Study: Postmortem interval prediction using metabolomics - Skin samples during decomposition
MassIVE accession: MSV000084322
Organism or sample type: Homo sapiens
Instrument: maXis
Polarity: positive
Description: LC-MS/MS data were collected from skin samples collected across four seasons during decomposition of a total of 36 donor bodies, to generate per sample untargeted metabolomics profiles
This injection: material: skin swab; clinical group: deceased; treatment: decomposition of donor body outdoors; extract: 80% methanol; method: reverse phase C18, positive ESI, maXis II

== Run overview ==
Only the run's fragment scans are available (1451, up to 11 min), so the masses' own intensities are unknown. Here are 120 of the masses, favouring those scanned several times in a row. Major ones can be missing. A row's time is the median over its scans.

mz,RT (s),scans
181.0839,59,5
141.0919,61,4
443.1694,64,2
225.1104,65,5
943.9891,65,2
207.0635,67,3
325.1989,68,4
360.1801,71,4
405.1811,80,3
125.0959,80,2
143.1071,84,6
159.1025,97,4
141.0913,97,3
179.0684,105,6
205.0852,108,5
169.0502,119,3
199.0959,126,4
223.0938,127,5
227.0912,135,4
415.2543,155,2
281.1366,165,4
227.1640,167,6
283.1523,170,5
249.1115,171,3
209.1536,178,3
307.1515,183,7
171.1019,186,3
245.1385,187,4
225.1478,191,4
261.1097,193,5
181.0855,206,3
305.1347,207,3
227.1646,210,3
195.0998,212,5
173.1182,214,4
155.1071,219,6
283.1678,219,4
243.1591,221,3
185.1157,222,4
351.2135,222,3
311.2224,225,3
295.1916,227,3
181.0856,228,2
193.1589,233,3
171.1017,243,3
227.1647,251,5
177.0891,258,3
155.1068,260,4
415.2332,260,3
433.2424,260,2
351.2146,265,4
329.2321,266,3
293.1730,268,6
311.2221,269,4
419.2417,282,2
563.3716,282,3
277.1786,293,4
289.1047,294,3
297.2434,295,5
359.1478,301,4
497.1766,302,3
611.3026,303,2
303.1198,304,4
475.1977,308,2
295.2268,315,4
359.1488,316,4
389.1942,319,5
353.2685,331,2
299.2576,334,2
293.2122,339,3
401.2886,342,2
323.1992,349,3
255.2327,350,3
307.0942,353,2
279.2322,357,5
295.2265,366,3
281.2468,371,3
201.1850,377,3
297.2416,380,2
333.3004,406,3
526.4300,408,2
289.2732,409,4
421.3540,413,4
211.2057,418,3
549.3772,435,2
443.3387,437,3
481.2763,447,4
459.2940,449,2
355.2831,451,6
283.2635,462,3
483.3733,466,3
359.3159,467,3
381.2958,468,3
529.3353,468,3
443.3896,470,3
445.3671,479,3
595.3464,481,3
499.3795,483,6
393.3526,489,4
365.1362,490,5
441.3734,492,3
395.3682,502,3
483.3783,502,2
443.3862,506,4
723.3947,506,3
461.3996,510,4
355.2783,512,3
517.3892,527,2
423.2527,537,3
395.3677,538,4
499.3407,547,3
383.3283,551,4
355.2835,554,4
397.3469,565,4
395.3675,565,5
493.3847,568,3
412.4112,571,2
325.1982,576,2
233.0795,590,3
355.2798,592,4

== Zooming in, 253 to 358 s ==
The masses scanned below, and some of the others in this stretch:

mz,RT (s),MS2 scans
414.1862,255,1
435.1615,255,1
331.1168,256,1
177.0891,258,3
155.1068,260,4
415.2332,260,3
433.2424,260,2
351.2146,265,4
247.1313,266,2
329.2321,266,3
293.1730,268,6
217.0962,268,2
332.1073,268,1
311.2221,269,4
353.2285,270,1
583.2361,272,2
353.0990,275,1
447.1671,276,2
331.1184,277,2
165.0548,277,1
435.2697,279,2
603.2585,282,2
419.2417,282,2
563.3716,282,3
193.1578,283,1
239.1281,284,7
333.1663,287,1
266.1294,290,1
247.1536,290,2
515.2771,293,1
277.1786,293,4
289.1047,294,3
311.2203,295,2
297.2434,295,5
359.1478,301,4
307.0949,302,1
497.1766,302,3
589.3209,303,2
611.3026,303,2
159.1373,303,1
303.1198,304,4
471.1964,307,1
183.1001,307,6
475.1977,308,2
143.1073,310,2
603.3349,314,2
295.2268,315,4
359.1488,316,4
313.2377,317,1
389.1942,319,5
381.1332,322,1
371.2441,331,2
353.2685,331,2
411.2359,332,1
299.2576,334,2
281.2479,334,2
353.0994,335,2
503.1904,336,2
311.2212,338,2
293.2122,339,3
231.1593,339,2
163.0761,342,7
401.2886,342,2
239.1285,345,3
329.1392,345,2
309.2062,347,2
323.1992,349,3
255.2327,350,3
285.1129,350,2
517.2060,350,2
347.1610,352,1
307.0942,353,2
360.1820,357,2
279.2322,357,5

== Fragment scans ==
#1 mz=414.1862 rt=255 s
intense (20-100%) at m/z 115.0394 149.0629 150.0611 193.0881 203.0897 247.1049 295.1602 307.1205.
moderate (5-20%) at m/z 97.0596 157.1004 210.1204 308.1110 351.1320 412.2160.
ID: No formula scored well. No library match.

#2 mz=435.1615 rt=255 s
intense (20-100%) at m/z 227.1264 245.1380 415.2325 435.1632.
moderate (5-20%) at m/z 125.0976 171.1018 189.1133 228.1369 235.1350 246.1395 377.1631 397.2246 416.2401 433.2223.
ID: Small ions: 125.0976 C8H13O+. No formula scored well. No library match.

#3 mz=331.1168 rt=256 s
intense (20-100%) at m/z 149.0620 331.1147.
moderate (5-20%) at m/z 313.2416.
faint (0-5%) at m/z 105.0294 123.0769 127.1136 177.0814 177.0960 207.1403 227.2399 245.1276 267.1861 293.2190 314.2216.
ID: Best ion formula, uncertain: C18H19O6+. A better scan would help confirm this.

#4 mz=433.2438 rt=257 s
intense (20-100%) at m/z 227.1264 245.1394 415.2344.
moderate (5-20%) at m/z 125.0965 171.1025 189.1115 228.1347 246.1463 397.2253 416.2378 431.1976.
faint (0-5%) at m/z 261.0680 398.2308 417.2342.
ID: Best ion formula, uncertain: C21H37O9+.
Peak assignments: 415.2344 C21H35O8+ (H2O lost); 397.2253 C21H33O7+ (2 H2O lost); 245.1394 C12H21O5+ (C9H16O4 lost); 227.1264 C12H19O4+; 189.1115 C9H17O4+; 171.1025 C9H15O3+; 125.0965 C8H13O+

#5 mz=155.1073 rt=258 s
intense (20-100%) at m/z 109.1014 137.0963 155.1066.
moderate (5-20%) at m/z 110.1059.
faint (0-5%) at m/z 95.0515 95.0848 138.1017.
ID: Ion formula C9H15O2+; adduct and structure open.
Peak assignments: 155.1066 precursor; 137.0963 C9H13O+ (H2O lost); 109.1014 C8H13+ (CH2O2 lost)

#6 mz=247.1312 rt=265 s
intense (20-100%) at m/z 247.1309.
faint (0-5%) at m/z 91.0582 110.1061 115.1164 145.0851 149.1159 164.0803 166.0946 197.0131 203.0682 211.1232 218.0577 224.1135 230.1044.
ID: Mass differences fit NH3 to 230.1044. No formula scored well. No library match.

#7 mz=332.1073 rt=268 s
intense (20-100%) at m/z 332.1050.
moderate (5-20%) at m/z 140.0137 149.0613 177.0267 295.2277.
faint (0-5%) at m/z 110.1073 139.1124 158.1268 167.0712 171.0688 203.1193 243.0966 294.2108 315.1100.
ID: Best ion formula, uncertain: C12H24NNaO4PS+. Another ion of the same compound would help confirm this.

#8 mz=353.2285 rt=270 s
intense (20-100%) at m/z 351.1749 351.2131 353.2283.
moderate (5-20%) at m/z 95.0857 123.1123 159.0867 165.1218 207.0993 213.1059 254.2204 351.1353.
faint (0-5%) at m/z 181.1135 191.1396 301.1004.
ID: Best ion formula, uncertain: C20H33O5+. A better scan would help confirm this.

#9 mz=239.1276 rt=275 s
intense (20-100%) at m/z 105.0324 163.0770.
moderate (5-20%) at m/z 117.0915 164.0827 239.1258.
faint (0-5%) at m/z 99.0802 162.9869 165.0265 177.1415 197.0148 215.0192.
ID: Likely formula C13H18O4 ([M+H]+, ion C13H19O4+). Likely class: Benzene and substituted derivatives.
Peak assignments: 239.1258 precursor; 163.0770 C10H11O2+ (C3H8O2 lost); 117.0915 C6H13O2+ (C7H6O2 lost); 105.0324 C7H5O+ (C6H14O3 lost)

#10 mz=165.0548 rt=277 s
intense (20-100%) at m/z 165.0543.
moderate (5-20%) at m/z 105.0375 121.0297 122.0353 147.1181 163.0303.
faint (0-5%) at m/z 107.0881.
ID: Ion formula C9H9O3+; adduct and structure open. A better scan would help confirm this.

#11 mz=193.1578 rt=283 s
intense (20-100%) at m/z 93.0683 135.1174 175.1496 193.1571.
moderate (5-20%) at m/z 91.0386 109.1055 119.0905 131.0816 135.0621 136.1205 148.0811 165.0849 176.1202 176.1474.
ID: Likely formula C13H20O ([M+H]+, ion C13H21O+). A better scan would help confirm this.
Possible structures for C13H20O [M+H]+ (probability): 1-(3-methyl-6-prop-1-en-2-ylcyclohex-2-en-1-yl)propan-2-one, C=C(C)C1CCC(C)=CC1CC(C)=O (0.08); CC(=O)CCC1=C(C)C=CCC1(C)C (0.07); none of these (0.85)
Peak assignments: 193.1571 precursor; 175.1496 C13H19+ (H2O lost); 135.1174 C10H15+ (C3H6O lost); 93.0683 C7H9+ (C6H12O lost)

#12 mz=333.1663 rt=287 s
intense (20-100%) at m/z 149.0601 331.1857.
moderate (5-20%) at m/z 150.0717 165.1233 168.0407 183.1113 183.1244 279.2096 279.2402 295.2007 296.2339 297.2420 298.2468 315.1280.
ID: Best ion formula, uncertain: C17H26NaO5+. Another ion of the same compound would help confirm this.
Peak assignments: 165.1233 C9H18NaO+ (C8H8O4 lost); 149.0601 C9H9O2+ (C8H17NaO3 lost)

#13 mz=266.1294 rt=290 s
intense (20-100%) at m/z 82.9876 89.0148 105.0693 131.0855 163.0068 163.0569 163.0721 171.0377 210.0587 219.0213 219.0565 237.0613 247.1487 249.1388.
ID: No formula scored well. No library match.

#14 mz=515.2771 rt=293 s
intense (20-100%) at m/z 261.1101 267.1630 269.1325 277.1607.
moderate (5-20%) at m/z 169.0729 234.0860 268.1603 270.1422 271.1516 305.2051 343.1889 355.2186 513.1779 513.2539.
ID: [2M+Na]+ of C12H22O5; best candidate, uncertain: dibutyl (s)-malate, CCCCOC(=O)CC(O)C(=O)OCCCC. Another ion of the same compound would help confirm this.
Peak assignments: 343.1889 C21H27O4+; 277.1607 C20H21O+

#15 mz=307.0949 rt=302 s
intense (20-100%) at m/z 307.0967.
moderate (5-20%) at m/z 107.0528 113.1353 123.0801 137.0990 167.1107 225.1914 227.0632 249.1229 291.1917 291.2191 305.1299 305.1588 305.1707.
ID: Best ion formula, uncertain: C17H16NaO4+. Another ion of the same compound would help confirm this.

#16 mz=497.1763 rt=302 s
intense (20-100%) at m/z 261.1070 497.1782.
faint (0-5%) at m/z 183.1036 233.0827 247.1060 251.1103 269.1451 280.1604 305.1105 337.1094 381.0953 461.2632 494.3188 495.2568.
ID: Likely formula C25H30O9 ([M+Na]+, ion C25H30NaO9+). Likely class: Benzene and substituted derivatives. A better scan would help confirm this.
Peak assignments: 497.1782 precursor; 381.0953 C19H18NaO7+ (C6H12O2 lost); 337.1094 C20H17O5+; 261.1070 C13H18NaO4+; 251.1103 C10H19O7+; 233.0827 C13H13O4+; 183.1036 C10H15O3+

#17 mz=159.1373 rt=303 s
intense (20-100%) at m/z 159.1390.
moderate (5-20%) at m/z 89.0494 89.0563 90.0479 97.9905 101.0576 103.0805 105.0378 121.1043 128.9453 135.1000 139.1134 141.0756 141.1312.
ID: Ion formula C9H19O2+; adduct and structure open. A better scan would help confirm this.

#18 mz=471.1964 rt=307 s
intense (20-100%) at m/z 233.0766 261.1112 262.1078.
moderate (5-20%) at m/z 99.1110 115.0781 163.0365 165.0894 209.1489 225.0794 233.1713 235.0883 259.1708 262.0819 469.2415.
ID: Likely formula C24H32O8 ([M+Na]+, ion C24H32NaO8+). A better scan would help confirm this.
Peak assignments: 259.1708 C17H23O2+; 233.0766 C11H14NaO4+; 163.0365 C7H8NaO3+

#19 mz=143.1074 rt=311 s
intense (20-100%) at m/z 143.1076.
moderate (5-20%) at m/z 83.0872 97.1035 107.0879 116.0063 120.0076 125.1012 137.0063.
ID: Likely formula C8H14O2 ([M+H]+, ion C8H15O2+).

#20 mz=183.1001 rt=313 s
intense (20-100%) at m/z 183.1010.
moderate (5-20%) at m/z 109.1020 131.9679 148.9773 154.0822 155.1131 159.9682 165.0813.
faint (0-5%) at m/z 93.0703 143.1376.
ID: Best ion formula, uncertain: C10H15O3+. A better scan would help confirm this.

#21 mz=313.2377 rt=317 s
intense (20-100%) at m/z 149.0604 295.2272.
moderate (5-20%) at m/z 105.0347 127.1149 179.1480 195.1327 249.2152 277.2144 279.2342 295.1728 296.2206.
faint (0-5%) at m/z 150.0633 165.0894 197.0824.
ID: Best ion formula, uncertain: C18H33O4+.
Peak assignments: 295.2272 C18H31O3+ (H2O lost); 277.2144 C18H29O2+ (2 H2O lost); 165.0894 C10H13O2+; 149.0604 C9H9O2+; 105.0347 C7H5O+

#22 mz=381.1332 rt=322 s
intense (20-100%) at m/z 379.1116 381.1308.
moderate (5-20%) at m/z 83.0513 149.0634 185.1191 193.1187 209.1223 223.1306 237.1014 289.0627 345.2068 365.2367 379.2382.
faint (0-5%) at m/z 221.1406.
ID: Best ion formula, uncertain: C20H22NaO6+. Another ion of the same compound would help confirm this.

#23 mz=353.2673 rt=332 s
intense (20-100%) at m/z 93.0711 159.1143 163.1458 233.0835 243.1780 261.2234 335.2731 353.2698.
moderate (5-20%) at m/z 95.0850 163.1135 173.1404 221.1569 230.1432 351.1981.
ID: Ion formula C21H37O4+; adduct and structure open. A better scan would help confirm this.

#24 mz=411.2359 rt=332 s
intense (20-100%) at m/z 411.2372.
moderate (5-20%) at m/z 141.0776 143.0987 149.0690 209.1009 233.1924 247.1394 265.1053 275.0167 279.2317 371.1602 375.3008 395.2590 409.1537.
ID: Ion formula C20H36NaO7+; adduct and structure open. Another ion of the same compound would help confirm this.

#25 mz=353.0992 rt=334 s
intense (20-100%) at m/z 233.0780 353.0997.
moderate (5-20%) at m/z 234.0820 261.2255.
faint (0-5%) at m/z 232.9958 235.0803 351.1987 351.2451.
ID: Best ion formula, uncertain: C18H18NaO6+.
Possible structures for C18H18O6 [M+Na]+ (probability): O=C(OCCOCCOC(=O)c1ccccc1O)c1ccccc1 (in silico) (0.13); none of these (0.87)
Peak assignments: 353.0997 precursor; 233.0780 C11H14NaO4+ (C7H4O2 lost)

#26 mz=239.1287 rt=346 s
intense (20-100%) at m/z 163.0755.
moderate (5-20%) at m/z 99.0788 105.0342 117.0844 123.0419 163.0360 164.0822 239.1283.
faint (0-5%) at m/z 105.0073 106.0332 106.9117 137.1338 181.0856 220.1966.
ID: Likely formula C13H18O4 ([M+H]+, ion C13H19O4+). Likely class: Benzene and substituted derivatives.
Peak assignments: 239.1283 precursor; 181.0856 C10H13O3+ (C3H6O lost); 163.0755 C10H11O2+ (C3H8O2 lost); 137.1338 C10H17+ (C3H2O4 lost); 105.0342 C7H5O+ (C6H14O3 lost); 99.0788 C6H11O+ (C7H8O3 lost)

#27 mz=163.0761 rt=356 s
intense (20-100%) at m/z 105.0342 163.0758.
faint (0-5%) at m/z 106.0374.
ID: Ion formula C10H11O2+; adduct and structure open.
Possible structures (probability): Allyl benzoate, C=CCOC(=O)c1ccccc1 as [M+H]+ (0.38); Benzoylacetone, CC(=O)CC(=O)c1ccccc1 as [M+H]+ (0.11); 3-hydroxypropyl benzoate, O=C(OCCCO)c1ccccc1 as [M+H-H2O]+ (0.06); none of these (0.45)
Peak assignments: 163.0758 precursor; 105.0342 C7H5O+ (C3H6O lost)

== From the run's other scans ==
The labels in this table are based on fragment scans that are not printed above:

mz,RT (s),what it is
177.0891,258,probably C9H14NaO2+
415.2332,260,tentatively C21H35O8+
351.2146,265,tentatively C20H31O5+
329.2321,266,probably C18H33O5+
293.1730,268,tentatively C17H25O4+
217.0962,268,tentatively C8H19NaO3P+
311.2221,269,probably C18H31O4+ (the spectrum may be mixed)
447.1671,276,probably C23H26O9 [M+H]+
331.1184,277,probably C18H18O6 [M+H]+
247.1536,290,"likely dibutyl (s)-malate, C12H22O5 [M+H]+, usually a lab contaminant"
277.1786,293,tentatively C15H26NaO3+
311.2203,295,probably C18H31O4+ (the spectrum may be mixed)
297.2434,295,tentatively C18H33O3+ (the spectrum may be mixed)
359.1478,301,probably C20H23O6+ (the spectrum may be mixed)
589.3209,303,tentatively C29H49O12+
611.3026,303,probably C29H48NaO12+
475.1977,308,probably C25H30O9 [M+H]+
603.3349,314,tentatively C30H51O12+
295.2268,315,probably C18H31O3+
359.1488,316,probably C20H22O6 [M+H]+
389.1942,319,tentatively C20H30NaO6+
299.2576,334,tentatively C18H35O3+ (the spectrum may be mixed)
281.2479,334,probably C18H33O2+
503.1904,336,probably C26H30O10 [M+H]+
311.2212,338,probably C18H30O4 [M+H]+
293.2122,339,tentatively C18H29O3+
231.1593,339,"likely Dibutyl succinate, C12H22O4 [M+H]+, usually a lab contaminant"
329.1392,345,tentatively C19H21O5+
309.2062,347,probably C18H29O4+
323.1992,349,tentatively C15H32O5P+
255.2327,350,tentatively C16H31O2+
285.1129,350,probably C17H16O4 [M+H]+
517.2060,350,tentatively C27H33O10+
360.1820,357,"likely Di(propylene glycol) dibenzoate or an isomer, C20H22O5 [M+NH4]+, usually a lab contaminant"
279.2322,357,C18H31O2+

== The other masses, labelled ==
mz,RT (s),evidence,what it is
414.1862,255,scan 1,no label
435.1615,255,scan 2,no label
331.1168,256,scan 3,tentatively C18H19O6+
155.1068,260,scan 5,C9H15O2+
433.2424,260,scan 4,tentatively C21H37O9+
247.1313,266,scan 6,no label
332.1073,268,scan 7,tentatively C12H24NNaO4PS+
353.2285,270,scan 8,tentatively C20H33O5+
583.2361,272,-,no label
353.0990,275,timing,probably [M+Na]+ of the molecule that gives 331.1184 (C18H18O6)
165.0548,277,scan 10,probably C9H9O3+
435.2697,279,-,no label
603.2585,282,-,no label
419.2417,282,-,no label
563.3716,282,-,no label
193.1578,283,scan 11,probably C13H20O [M+H]+
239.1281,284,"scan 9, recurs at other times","probably C13H18O4 [M+H]+ (perhaps background, or a peak's tail)"
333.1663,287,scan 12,tentatively C17H26NaO5+
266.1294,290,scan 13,no label
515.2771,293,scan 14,"tentatively dibutyl (s)-malate, C12H22O5 [2M+Na]+, usually a lab contaminant"
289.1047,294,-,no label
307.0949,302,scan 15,tentatively C17H16NaO4+
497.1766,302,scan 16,probably C25H30O9 [M+Na]+
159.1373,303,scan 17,probably C9H19O2+
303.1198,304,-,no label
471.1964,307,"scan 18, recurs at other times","probably C24H32O8 [M+Na]+ (perhaps background, or a peak's tail)"
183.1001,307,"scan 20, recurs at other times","tentatively C10H15O3+ (perhaps background, or a peak's tail)"
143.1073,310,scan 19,probably C8H14O2 [M+H]+
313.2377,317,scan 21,tentatively C18H33O4+
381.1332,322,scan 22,tentatively C20H22NaO6+
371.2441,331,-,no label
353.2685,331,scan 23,probably C21H37O4+
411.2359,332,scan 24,probably C20H36NaO7+
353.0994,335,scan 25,tentatively C18H18NaO6+
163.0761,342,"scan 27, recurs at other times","C10H11O2+ (perhaps background, or a peak's tail)"
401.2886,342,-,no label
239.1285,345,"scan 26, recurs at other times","probably C13H18O4 [M+H]+ (perhaps background, or a peak's tail)"
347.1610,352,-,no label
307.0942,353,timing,probably [M+Na]+ of the molecule that gives 285.1129 (C17H16O4)

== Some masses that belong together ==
- At 277 s, 2 masses probably come from one molecule, C18H18O6: 331.1184 [M+H]+ and 353.0990 [M+Na]+.
- At 350 s, 2 masses probably come from one molecule, C17H16O4: 285.1129 [M+H]+ and 307.0942 [M+Na]+.